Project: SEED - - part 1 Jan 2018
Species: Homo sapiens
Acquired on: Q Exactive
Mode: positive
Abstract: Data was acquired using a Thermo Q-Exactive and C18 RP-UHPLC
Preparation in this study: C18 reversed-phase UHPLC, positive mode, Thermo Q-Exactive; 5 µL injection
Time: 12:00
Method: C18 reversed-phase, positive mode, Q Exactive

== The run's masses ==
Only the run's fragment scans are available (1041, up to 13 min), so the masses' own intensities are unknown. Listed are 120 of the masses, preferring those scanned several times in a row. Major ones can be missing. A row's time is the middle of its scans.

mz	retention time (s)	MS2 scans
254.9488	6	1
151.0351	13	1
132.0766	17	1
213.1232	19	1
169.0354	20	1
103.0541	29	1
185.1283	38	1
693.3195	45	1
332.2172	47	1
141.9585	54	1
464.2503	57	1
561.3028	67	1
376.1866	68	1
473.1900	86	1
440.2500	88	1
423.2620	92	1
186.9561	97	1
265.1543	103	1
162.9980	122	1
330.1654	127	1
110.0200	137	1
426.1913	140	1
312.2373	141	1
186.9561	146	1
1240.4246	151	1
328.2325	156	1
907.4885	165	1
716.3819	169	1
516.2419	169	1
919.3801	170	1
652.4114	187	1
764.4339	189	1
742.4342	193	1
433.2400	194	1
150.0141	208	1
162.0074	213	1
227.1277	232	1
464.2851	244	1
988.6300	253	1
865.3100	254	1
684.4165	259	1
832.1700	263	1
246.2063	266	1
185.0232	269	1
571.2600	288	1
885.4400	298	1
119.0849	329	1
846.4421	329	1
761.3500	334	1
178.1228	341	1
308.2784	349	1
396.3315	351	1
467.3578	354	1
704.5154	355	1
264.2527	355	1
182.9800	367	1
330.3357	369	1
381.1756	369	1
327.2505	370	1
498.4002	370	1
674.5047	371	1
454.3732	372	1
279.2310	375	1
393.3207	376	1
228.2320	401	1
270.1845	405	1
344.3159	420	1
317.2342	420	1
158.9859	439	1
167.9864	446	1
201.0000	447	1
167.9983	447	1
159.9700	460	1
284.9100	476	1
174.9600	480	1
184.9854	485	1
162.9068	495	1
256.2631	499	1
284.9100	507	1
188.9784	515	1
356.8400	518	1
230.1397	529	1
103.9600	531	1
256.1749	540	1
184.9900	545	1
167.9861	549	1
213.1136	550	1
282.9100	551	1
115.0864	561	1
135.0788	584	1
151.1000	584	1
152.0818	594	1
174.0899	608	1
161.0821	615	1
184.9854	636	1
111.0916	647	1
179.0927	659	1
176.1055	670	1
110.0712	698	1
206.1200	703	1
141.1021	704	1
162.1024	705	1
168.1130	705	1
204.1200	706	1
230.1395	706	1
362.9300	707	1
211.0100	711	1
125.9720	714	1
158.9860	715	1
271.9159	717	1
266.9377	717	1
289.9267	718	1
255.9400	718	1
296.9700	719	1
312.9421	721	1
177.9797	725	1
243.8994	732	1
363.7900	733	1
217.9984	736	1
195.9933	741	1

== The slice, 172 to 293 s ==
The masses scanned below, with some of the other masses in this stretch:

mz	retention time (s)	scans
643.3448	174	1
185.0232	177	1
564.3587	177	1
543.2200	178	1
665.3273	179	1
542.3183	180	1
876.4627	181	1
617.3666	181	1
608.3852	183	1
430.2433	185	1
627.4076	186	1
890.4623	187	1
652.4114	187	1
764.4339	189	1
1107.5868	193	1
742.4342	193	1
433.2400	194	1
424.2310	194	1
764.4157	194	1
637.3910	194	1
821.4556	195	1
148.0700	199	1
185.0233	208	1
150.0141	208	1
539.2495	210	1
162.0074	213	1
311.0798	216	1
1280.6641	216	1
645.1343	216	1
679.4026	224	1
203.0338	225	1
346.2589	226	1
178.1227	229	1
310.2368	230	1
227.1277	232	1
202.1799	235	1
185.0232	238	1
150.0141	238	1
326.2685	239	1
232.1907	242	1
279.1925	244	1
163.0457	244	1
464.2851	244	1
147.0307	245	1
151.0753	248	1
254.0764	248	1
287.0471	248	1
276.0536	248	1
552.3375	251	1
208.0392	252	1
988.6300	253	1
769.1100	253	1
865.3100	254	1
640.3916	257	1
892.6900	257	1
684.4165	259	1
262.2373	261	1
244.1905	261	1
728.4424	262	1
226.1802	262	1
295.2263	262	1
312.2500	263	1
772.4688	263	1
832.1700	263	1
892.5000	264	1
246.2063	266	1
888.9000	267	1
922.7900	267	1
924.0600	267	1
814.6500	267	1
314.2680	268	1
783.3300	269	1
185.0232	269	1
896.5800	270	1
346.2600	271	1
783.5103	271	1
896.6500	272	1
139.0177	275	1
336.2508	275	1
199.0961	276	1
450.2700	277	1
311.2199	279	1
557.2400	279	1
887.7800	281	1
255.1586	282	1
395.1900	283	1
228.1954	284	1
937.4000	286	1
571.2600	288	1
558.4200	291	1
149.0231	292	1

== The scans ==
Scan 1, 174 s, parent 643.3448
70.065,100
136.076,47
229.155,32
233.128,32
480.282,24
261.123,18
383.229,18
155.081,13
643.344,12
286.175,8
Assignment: Likely formula C32H46N6O8 ([M+H]+, ion C32H47N6O8+). Likely class: Polypeptides.
Peaks:
70.065 = C4H8N+
136.076 = C8H10NO+
155.081 = C7H11N2O2+
229.155 = C11H21N2O3+
233.128 = C13H17N2O2+
261.123 = C14H17N2O3+
286.175 = C13H24N3O4+
383.229 = C18H31N4O5+
480.282 = C23H38N5O6+
643.344 = C32H47N6O8+ (precursor)
Candidates for C32H46N6O8 [M+H]+, with the chance of each:
CCC(C)C(NC(=O)C1CCCN1C(=O)CNC(=O)C1CCCN1C(=O)C1CCCN1C(=O)C(N)Cc1ccc(O)cc1)C(=O)O (in silico): 9%
CC(C)CC(NC(=O)C1CCCN1C(=O)CNC(=O)C1CCCN1C(=O)C1CCCN1C(=O)C(N)Cc1ccc(O)cc1)C(=O)O (in silico): 7%
other: 84%

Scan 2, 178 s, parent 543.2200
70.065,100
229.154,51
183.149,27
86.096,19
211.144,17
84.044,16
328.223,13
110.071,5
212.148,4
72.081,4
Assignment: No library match. Formula: undetermined. Low-mass fragments fit 86.096 C5H12N+, 84.044 C4H6NO+, 70.065 C4H8N+. Possible markers: 86.096 (leucine or isoleucine immonium), 84.044 (glutamate or glutamine fragment), 70.065 (proline immonium).

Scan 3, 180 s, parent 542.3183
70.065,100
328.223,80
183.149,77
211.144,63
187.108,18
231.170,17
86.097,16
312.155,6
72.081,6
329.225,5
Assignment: Likely formula C25H43N5O8 ([M+H]+, ion C25H44N5O8+). Likely class: Polypeptides.
Peaks:
70.065 = C4H8N+
72.081 = C4H10N+
86.097 = C5H12N+
183.149 = C10H19N2O+
187.108 = C8H15N2O3+
211.144 = C11H19N2O2+
231.170 = C11H23N2O3+
312.155 = C14H22N3O5+
328.223 = C16H30N3O4+
Candidates for C25H43N5O8 [M+H]+, with the chance of each:
CC(C)CC(NC(=O)C1CCCN1C(=O)C(NC(=O)C(N)CC(=O)O)C(C)C)C(=O)NC(C(=O)O)C(C)C (in silico): 14%
CCC(C)C(NC(=O)C1CCCN1C(=O)C(NC(=O)C(N)CC(=O)O)C(C)C)C(=O)NC(C(=O)O)C(C)C (in silico): 6%
other: 80%

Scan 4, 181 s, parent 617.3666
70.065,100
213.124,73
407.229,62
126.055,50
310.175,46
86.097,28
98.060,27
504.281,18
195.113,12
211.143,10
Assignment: Likely formula C31H48N6O7 ([M+H]+, ion C31H49N6O7+).
Peaks:
70.065 = C4H8N+
86.097 = C5H12N+
98.060 = C5H8NO+
126.055 = C6H8NO2+
195.113 = C10H15N2O2+
211.143 = C11H19N2O2+
213.124 = C10H17N2O3+
310.175 = C15H24N3O4+
407.229 = C20H31N4O5+
504.281 = C25H38N5O6+
Candidates for C31H48N6O7 [M+H]+, with the chance of each:
CC(C)CC(N)C(=O)N1CCCC1C(=O)N1CCCC1C(=O)N1CCCC1C(=O)N1CCCC1C(=O)N1CCCC1C(=O)O: 23%
CCC(C)C(N)C(=O)N1CCCC1C(=O)N1CCCC1C(=O)N1CCCC1C(=O)N1CCCC1C(=O)N1CCCC1C(=O)O (in silico): 12%
other: 65%

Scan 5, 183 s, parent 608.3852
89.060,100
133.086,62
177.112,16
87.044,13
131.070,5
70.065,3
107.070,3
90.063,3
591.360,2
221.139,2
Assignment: C26H54O14, [M+NH4]+: HO-PEG13-OH or an isomer (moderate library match). OCCOCCOCCOCCOCCOCCOCCOCCOCCOCCOCCOCCOCCO.
Peaks:
87.044 = C4H7O2+
89.060 = C4H9O2+
133.086 = C6H13O3+
177.112 = C8H17O4+
221.139 = C10H21O5+

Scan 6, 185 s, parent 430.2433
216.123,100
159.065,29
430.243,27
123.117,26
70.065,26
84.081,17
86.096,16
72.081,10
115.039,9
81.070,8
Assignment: Tentative composition C21H36NO8+.
Peaks:
70.065 = C4H8N+
72.081 = C4H10N+
81.070 = C6H9+
84.081 = C5H10N+
86.096 = C5H12N+
115.039 = C5H7O3+
123.117 = C9H15+
159.065 = C7H11O4+
216.123 = C10H18NO4+
430.243 = C21H36NO8+ (precursor)

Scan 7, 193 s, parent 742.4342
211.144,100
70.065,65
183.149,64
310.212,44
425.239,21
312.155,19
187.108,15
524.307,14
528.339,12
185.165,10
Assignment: Likely formula C34H59N7O11 ([M+H]+, ion C34H60N7O11+). Likely class: Carboxylic acids and derivatives.
Peaks:
70.065 = C4H8N+
183.149 = C10H19N2O+
185.165 = C10H21N2O+
187.108 = C8H15N2O3+
211.144 = C11H19N2O2+
310.212 = C16H28N3O3+
312.155 = C14H22N3O5+

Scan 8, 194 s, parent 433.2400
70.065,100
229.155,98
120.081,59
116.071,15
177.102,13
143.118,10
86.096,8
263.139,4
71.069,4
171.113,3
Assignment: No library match. Candidate ion formulas, none certain: C17H33N6O7+, score 0.51. If right, neutral C17H32N6O7, [M+H]+. Under C17H33N6O7+: peaks explained: 263.139 C14H19N2O3+, 229.155 C11H21N2O3+, 177.102 C10H13N2O+, 143.118 C7H15N2O+, 120.081 C8H10N+, 116.071 C5H10NO2+, 86.096 C5H12N+, 70.065 C4H8N+.

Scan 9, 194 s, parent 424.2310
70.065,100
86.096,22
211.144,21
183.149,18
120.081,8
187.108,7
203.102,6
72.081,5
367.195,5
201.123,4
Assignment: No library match. Formula: undetermined. Low-mass fragments fit 120.081 C8H10N+, 86.096 C5H12N+, 72.081 C4H10N+, 70.065 C4H8N+. Possible markers: 86.096 (leucine or isoleucine immonium), 70.065 (proline immonium).

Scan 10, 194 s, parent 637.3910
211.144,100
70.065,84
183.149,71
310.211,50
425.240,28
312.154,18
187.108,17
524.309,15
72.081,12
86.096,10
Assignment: Likely formula C31H52N6O8 ([M+H]+, ion C31H53N6O8+).
Peaks:
70.065 = C4H8N+
72.081 = C4H10N+
86.096 = C5H12N+
183.149 = C10H19N2O+
187.108 = C8H15N2O3+
211.144 = C11H19N2O2+
310.211 = C14H26N6O2+•
312.154 = C12H20N6O4+•
425.240 = C20H33N4O6+

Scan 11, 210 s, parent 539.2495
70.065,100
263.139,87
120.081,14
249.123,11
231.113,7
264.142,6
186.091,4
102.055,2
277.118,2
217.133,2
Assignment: Ion formula C28H35N4O7+; adduct and structure open. Likely class: Polypeptides.
Peaks:
70.065 = C4H8N+
120.081 = C8H10N+
231.113 = C13H15N2O2+
249.123 = C13H17N2O3+
263.139 = C14H19N2O3+

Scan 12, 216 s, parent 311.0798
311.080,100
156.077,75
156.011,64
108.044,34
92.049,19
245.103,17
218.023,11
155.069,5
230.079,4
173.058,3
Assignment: [M+H]+, C12H14N4O4S, COc1cc(NS(=O)(=O)c2ccc(N)cc2)nc(OC)n1, Sulfadimethoxine [level 2] Could also be Sulfadoxine (COc1ncnc(NS(=O)(=O)c2ccc(N)cc2)c1OC). Class: Benzenoids > Benzene and substituted derivatives.
Peaks:
92.049 = C6H6N+
108.044 = C6H6NO+
156.011 = C6H6NO2S+
156.077 = C6H10N3O2+
218.023 = C6H8N3O4S+
245.103 = C12H13N4O2+
311.080 = C12H15N4O4S+ (precursor)

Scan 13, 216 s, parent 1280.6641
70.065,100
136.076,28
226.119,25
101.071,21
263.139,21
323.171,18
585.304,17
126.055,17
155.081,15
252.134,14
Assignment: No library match. Formula: undetermined. Low-mass fragments fit 155.081 C7H11N2O2+, 136.076 C8H10NO+, 126.055 C6H8NO2+, 101.071 C4H9N2O+, 70.065 C4H8N+. Possible markers: 136.076 (tyrosine immonium), 70.065 (proline immonium).

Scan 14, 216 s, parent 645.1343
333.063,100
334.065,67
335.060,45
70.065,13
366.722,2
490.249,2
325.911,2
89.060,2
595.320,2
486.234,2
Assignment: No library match. Candidate ion formulas, none certain: C32H25N2O13+, score 0.14. Low-mass fragments fit 70.065 C4H8N+.

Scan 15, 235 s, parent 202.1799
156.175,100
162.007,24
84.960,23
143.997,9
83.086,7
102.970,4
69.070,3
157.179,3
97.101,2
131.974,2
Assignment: Likely formula C11H23NO2 ([M+H]+, ion C11H24NO2+). Likely class: Carboxylic acids and derivatives.
Peaks:
83.086 = C6H11+
156.175 = C10H22N+
Candidates for C11H23NO2 [M+H]+, with the chance of each:
2-aminoundecanoic acid, CCCCCCCCCC(N)C(=O)O: 45%
CC(C)CCCCCCC(N)C(=O)O (in silico): 7%
other: 48%

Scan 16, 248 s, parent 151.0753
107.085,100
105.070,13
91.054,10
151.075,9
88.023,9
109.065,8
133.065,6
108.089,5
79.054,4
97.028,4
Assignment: Likely formula C9H10O2 ([M+H]+, ion C9H11O2+). Likely class: Benzene and substituted derivatives.
Peaks:
79.054 = C6H7+
91.054 = C7H7+
105.070 = C8H9+
107.085 = C8H11+
109.065 = C7H9O+
133.065 = C9H9O+
151.075 = C9H11O2+ (precursor)
Candidates for C9H10O2 [M+H]+, with the chance of each:
3,4-Dimethylbenzoic acid, Cc1ccc(C(=O)O)cc1C: 21%
2,3-dimethylbenzoic acid, Cc1cccc(C(=O)O)c1C: 8%
3,5-dimethylbenzoic acid, Cc1cc(C)cc(C(=O)O)c1: 8%
2,4-dimethylbenzoic acid, Cc1ccc(C(=O)O)c(C)c1: 5%
other: 58%

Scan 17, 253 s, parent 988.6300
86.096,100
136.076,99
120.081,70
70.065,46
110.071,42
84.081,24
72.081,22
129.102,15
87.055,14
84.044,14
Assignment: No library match. Formula: undetermined. Low-mass fragments fit 136.076 C8H10NO+, 129.102 C6H13N2O+, 120.081 C8H10N+, 110.071 C5H8N3+, 87.055 C3H7N2O+, 86.096 C5H12N+, 84.081 C5H10N+, 84.044 C4H6NO+, 72.081 C4H10N+, 70.065 C4H8N+. Possible markers: 136.076 (tyrosine immonium), 120.081 (phenylalanine immonium), 110.071 (histidine immonium).

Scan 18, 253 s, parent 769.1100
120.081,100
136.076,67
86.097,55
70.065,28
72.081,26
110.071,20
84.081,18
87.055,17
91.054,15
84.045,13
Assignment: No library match. Formula: undetermined. Low-mass fragments fit 136.076 C8H10NO+, 120.081 C8H10N+, 110.071 C5H8N3+, 91.054 C7H7+, 87.055 C3H7N2O+, 86.097 C5H12N+, 84.081 C5H10N+, 84.045 C4H6NO+, 72.081 C4H10N+, 70.065 C4H8N+. Possible markers: 136.076 (tyrosine immonium), 120.081 (phenylalanine immonium), 110.071 (histidine immonium).

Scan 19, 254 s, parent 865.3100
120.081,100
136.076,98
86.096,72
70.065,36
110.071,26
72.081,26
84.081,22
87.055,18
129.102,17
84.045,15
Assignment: Tentative composition C42H50KN8O8S+.
Peaks:
70.065 = C4H8N+
72.081 = C4H10N+
84.045 = C4H6NO+
84.081 = C5H10N+
86.096 = C5H12N+
87.055 = C3H7N2O+
110.071 = C5H8N3+
120.081 = C8H10N+
129.102 = C6H13N2O+
136.076 = C8H10NO+

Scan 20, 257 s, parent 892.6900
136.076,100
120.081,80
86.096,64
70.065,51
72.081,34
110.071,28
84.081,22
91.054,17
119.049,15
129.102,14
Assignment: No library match. Formula: undetermined. Low-mass fragments fit 136.076 C8H10NO+, 129.102 C6H13N2O+, 120.081 C8H10N+, 110.071 C5H8N3+, 91.054 C7H7+, 86.096 C5H12N+, 84.081 C5H10N+, 72.081 C4H10N+, 70.065 C4H8N+. Possible markers: 136.076 (tyrosine immonium), 120.081 (phenylalanine immonium), 110.071 (histidine immonium).

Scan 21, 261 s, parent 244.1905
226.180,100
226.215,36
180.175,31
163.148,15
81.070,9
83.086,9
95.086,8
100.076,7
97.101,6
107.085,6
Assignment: Likely formula C13H25NO3 ([M+H]+, ion C13H26NO3+). Likely class: Fatty Acyls.
Peaks:
81.070 = C6H9+
83.086 = C6H11+
95.086 = C7H11+
97.101 = C7H13+
100.076 = C5H10NO+
107.085 = C8H11+
163.148 = C12H19+
180.175 = C12H22N+
226.180 = C13H24NO2+
Candidates for C13H25NO3 [M+H]+, with the chance of each:
13-amino-13-oxotridecanoic acid, NC(=O)CCCCCCCCCCCC(=O)O (in silico): 21%
other: 79%

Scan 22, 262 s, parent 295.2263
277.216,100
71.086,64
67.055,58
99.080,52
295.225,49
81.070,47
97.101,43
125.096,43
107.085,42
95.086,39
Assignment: Ion formula C18H31O3+; adduct and structure open. Likely class: Fatty Acyls.
Peaks:
67.055 = C5H7+
71.086 = C5H11+
81.070 = C6H9+
95.086 = C7H11+
97.101 = C7H13+
99.080 = C6H11O+
107.085 = C8H11+
125.096 = C8H13O+
277.216 = C18H29O2+
295.225 = C18H31O3+ (precursor)

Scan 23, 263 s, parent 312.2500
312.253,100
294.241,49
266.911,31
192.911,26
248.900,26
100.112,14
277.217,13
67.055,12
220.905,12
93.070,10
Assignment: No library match. Formula: undetermined. Low-mass fragments fit 100.112 C6H14N+, 93.070 C7H9+, 67.055 C5H7+.

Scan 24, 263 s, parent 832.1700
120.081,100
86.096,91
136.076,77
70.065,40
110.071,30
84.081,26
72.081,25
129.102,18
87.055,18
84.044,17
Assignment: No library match. Formula: undetermined. Low-mass fragments fit 136.076 C8H10NO+, 129.102 C6H13N2O+, 120.081 C8H10N+, 110.071 C5H8N3+, 87.055 C3H7N2O+, 86.096 C5H12N+, 84.081 C5H10N+, 84.044 C4H6NO+, 72.081 C4H10N+, 70.065 C4H8N+. Possible markers: 136.076 (tyrosine immonium), 120.081 (phenylalanine immonium), 110.071 (histidine immonium).

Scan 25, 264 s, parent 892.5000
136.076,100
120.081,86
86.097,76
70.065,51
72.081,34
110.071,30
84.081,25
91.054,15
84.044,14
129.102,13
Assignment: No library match. Formula: undetermined. Low-mass fragments fit 136.076 C8H10NO+, 129.102 C6H13N2O+, 120.081 C8H10N+, 110.071 C5H8N3+, 91.054 C7H7+, 86.097 C5H12N+, 84.081 C5H10N+, 84.044 C4H6NO+, 72.081 C4H10N+, 70.065 C4H8N+. Possible markers: 136.076 (tyrosine immonium), 120.081 (phenylalanine immonium), 110.071 (histidine immonium).

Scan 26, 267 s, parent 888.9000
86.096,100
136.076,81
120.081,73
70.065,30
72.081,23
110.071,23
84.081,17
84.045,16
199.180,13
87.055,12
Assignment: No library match. Formula: undetermined. Low-mass fragments fit 136.076 C8H10NO+, 120.081 C8H10N+, 110.071 C5H8N3+, 87.055 C3H7N2O+, 86.096 C5H12N+, 84.081 C5H10N+, 84.045 C4H6NO+, 72.081 C4H10N+, 70.065 C4H8N+. Possible markers: 136.076 (tyrosine immonium), 120.081 (phenylalanine immonium), 110.071 (histidine immonium).

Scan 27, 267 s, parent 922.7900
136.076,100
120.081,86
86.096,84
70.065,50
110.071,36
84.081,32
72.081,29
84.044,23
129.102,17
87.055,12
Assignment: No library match. Formula: undetermined. Low-mass fragments fit 136.076 C8H10NO+, 129.102 C6H13N2O+, 120.081 C8H10N+, 110.071 C5H8N3+, 87.055 C3H7N2O+, 86.096 C5H12N+, 84.081 C5H10N+, 84.044 C4H6NO+, 72.081 C4H10N+, 70.065 C4H8N+. Possible markers: 136.076 (tyrosine immonium), 120.081 (phenylalanine immonium), 110.071 (histidine immonium).

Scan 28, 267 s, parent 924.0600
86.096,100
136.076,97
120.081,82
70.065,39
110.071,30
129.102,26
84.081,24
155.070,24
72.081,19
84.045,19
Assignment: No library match. Formula: undetermined. Low-mass fragments fit 155.070 C8H11O3+, 136.076 C8H10NO+, 129.102 C6H13N2O+, 120.081 C8H10N+, 110.071 C5H8N3+, 86.096 C5H12N+, 84.081 C5H10N+, 84.045 C4H6NO+, 72.081 C4H10N+, 70.065 C4H8N+. Possible markers: 136.076 (tyrosine immonium), 120.081 (phenylalanine immonium), 110.071 (histidine immonium).

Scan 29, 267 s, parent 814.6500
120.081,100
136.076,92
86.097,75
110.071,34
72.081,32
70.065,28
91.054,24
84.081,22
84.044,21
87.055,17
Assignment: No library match. Formula: undetermined. Low-mass fragments fit 136.076 C8H10NO+, 120.081 C8H10N+, 110.071 C5H8N3+, 91.054 C7H7+, 87.055 C3H7N2O+, 86.097 C5H12N+, 84.081 C5H10N+, 84.044 C4H6NO+, 72.081 C4H10N+, 70.065 C4H8N+. Possible markers: 136.076 (tyrosine immonium), 120.081 (phenylalanine immonium), 110.071 (histidine immonium).

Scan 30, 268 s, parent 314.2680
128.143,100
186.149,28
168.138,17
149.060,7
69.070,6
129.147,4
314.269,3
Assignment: Ion formula C18H36NO3+; adduct and structure open.
Peaks:
69.070 = C5H9+
128.143 = C8H18N+
168.138 = C10H18NO+
186.149 = C10H20NO2+
314.269 = C18H36NO3+ (precursor)

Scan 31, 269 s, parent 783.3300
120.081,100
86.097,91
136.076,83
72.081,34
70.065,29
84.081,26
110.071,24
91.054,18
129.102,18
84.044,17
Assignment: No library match. Formula: undetermined. Low-mass fragments fit 136.076 C8H10NO+, 129.102 C6H13N2O+, 120.081 C8H10N+, 110.071 C5H8N3+, 91.054 C7H7+, 86.097 C5H12N+, 84.081 C5H10N+, 84.044 C4H6NO+, 72.081 C4H10N+, 70.065 C4H8N+. Possible markers: 136.076 (tyrosine immonium), 120.081 (phenylalanine immonium), 110.071 (histidine immonium).

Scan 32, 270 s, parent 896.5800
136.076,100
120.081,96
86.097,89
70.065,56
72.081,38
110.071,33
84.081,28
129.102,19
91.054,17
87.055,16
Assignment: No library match. Formula: undetermined. Low-mass fragments fit 136.076 C8H10NO+, 129.102 C6H13N2O+, 120.081 C8H10N+, 110.071 C5H8N3+, 91.054 C7H7+, 87.055 C3H7N2O+, 86.097 C5H12N+, 84.081 C5H10N+, 72.081 C4H10N+, 70.065 C4H8N+. Possible markers: 136.076 (tyrosine immonium), 120.081 (phenylalanine immonium), 110.071 (histidine immonium).

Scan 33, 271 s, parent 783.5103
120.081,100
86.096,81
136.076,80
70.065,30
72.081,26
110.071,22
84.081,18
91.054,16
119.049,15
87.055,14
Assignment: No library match. Formula: undetermined. Low-mass fragments fit 136.076 C8H10NO+, 120.081 C8H10N+, 110.071 C5H8N3+, 91.054 C7H7+, 87.055 C3H7N2O+, 86.096 C5H12N+, 84.081 C5H10N+, 72.081 C4H10N+, 70.065 C4H8N+. Possible markers: 136.076 (tyrosine immonium), 120.081 (phenylalanine immonium), 110.071 (histidine immonium).

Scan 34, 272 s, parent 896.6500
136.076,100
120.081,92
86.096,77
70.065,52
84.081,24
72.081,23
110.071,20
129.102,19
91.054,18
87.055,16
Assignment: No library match. Formula: undetermined. Low-mass fragments fit 136.076 C8H10NO+, 129.102 C6H13N2O+, 120.081 C8H10N+, 110.071 C5H8N3+, 91.054 C7H7+, 87.055 C3H7N2O+, 86.096 C5H12N+, 84.081 C5H10N+, 72.081 C4H10N+, 70.065 C4H8N+. Possible markers: 136.076 (tyrosine immonium), 120.081 (phenylalanine immonium), 110.071 (histidine immonium).

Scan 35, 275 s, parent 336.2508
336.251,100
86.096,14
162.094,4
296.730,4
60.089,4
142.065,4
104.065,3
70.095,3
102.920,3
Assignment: Tentative composition C18H35NNaO3+. This scan alone may not settle the call.

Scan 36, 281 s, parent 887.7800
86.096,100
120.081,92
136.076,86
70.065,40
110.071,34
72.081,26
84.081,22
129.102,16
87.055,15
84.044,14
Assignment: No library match. Formula: undetermined. Low-mass fragments fit 136.076 C8H10NO+, 129.102 C6H13N2O+, 120.081 C8H10N+, 110.071 C5H8N3+, 87.055 C3H7N2O+, 86.096 C5H12N+, 84.081 C5H10N+, 84.044 C4H6NO+, 72.081 C4H10N+, 70.065 C4H8N+. Possible markers: 136.076 (tyrosine immonium), 120.081 (phenylalanine immonium), 110.071 (histidine immonium).

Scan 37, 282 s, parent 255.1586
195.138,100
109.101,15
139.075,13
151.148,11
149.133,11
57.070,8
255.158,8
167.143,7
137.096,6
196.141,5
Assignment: Ion formula C14H23O4+; adduct and structure open.
Peaks:
57.070 = C4H9+
109.101 = C8H13+
137.096 = C9H13O+
139.075 = C8H11O2+
149.133 = C11H17+
151.148 = C11H19+
167.143 = C11H19O+
195.138 = C12H19O2+
255.158 = C14H23O4+ (precursor)

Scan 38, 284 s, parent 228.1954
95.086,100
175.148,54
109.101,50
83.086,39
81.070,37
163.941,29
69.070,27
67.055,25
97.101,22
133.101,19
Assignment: Ion formula C13H26NO2+; adduct and structure open.
Peaks:
67.055 = C5H7+
69.070 = C5H9+
81.070 = C6H9+
83.086 = C6H11+
95.086 = C7H11+
97.101 = C7H13+
109.101 = C8H13+
133.101 = C10H13+
175.148 = C13H19+

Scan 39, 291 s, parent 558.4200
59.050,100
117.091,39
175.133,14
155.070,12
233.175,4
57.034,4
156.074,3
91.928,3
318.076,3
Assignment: [M+NH4]+ of C27H56O10: PPG (9), CC(O)COC(C)COC(C)COC(C)COC(C)COC(C)COC(C)COC(C)COC(C)CO. Likely class: Organooxygen compounds.
Peaks:
59.050 = C3H7O+
117.091 = C6H13O2+
155.070 = C8H11O3+
175.133 = C9H19O3+
233.175 = C12H25O4+
Candidates for C27H56O10 [M+NH4]+, with the chance of each:
PPG (9), CC(O)COC(C)COC(C)COC(C)COC(C)COC(C)COC(C)COC(C)COC(C)CO: 96%
other: 4%

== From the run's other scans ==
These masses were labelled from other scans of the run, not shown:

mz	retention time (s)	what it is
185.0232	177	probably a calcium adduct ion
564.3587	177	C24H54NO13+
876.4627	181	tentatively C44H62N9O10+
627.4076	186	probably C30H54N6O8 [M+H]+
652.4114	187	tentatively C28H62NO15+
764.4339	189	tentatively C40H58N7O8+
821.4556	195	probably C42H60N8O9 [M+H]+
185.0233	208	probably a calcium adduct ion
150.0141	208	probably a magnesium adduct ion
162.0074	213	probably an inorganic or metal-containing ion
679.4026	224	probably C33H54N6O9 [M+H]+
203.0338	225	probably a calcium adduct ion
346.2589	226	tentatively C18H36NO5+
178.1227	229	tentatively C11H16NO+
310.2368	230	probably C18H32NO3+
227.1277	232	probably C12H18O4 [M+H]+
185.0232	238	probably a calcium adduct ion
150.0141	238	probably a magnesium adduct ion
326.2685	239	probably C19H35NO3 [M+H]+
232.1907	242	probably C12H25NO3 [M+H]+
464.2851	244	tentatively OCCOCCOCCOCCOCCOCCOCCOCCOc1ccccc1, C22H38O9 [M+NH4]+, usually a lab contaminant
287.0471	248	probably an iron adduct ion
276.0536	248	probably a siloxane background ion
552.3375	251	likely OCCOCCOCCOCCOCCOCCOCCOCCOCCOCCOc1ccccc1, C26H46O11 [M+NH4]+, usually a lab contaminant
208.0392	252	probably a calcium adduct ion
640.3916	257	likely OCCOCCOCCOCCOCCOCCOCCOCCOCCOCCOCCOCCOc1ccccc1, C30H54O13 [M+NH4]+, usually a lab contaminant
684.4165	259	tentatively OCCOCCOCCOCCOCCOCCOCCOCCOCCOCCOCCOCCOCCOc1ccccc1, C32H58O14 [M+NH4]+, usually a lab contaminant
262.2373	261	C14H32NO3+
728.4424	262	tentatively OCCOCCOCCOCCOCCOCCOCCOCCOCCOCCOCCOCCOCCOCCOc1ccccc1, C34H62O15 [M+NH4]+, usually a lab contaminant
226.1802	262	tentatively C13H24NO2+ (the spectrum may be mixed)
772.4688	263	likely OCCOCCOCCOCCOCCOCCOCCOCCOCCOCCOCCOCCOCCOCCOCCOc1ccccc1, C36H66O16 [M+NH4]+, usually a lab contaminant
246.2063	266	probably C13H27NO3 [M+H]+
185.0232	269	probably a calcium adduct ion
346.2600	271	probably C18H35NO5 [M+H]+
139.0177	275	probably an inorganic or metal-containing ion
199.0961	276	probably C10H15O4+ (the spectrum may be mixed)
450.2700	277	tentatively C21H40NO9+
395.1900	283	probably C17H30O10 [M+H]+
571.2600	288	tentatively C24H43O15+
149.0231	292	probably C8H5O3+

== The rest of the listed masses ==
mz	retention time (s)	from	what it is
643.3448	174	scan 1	probably C32H46N6O8 [M+H]+
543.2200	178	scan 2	no label
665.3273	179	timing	probably [M+Na]+ of the molecule that gives 643.3448 (C32H46N6O8)
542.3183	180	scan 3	probably C25H43N5O8 [M+H]+
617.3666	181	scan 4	probably C31H48N6O7 [M+H]+
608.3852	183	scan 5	tentatively HO-PEG13-OH or an isomer, C26H54O14 [M+NH4]+, usually a lab contaminant
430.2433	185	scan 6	tentatively C21H36NO8+
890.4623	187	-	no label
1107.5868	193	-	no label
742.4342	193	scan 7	probably C34H59N7O11 [M+H]+
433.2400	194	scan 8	no label
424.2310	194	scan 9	no label
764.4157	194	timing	probably [M+Na]+ of the molecule that gives 742.4342 (C34H59N7O11)
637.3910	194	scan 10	probably C31H52N6O8 [M+H]+
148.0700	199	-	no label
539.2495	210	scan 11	C28H35N4O7+
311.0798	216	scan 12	putatively Sulfadimethoxine or an isomer, C12H14N4O4S [M+H]+, often an added standard
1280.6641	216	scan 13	no label
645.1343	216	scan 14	no label
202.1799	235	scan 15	probably C11H23NO2 [M+H]+
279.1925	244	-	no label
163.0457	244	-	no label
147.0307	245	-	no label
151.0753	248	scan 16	probably C9H10O2 [M+H]+
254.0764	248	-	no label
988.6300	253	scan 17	no label
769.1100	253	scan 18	no label
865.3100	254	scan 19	tentatively C42H50KN8O8S+
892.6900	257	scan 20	no label
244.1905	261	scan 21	probably C13H25NO3 [M+H]+
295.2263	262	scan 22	C18H31O3+
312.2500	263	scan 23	no label
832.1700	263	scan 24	no label
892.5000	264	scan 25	no label
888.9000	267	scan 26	no label
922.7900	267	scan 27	no label
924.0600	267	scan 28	no label
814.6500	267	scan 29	no label
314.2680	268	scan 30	C18H36NO3+
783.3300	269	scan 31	no label
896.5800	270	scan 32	no label
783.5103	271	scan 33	no label
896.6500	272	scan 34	no label
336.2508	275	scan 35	tentatively C18H35NNaO3+
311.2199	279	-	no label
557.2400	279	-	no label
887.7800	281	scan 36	no label
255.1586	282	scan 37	C14H23O4+
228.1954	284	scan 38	C13H26NO2+
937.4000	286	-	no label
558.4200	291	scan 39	PPG (9), C27H56O10 [M+NH4]+, usually a lab contaminant

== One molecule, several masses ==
- At 174 s, 2 masses probably come from one molecule, C32H46N6O8: 643.3448 [M+H]+ and 665.3273 [M+Na]+.
- At 193 s, 2 masses probably come from one molecule, C34H59N7O11: 742.4342 [M+H]+ and 764.4157 [M+Na]+.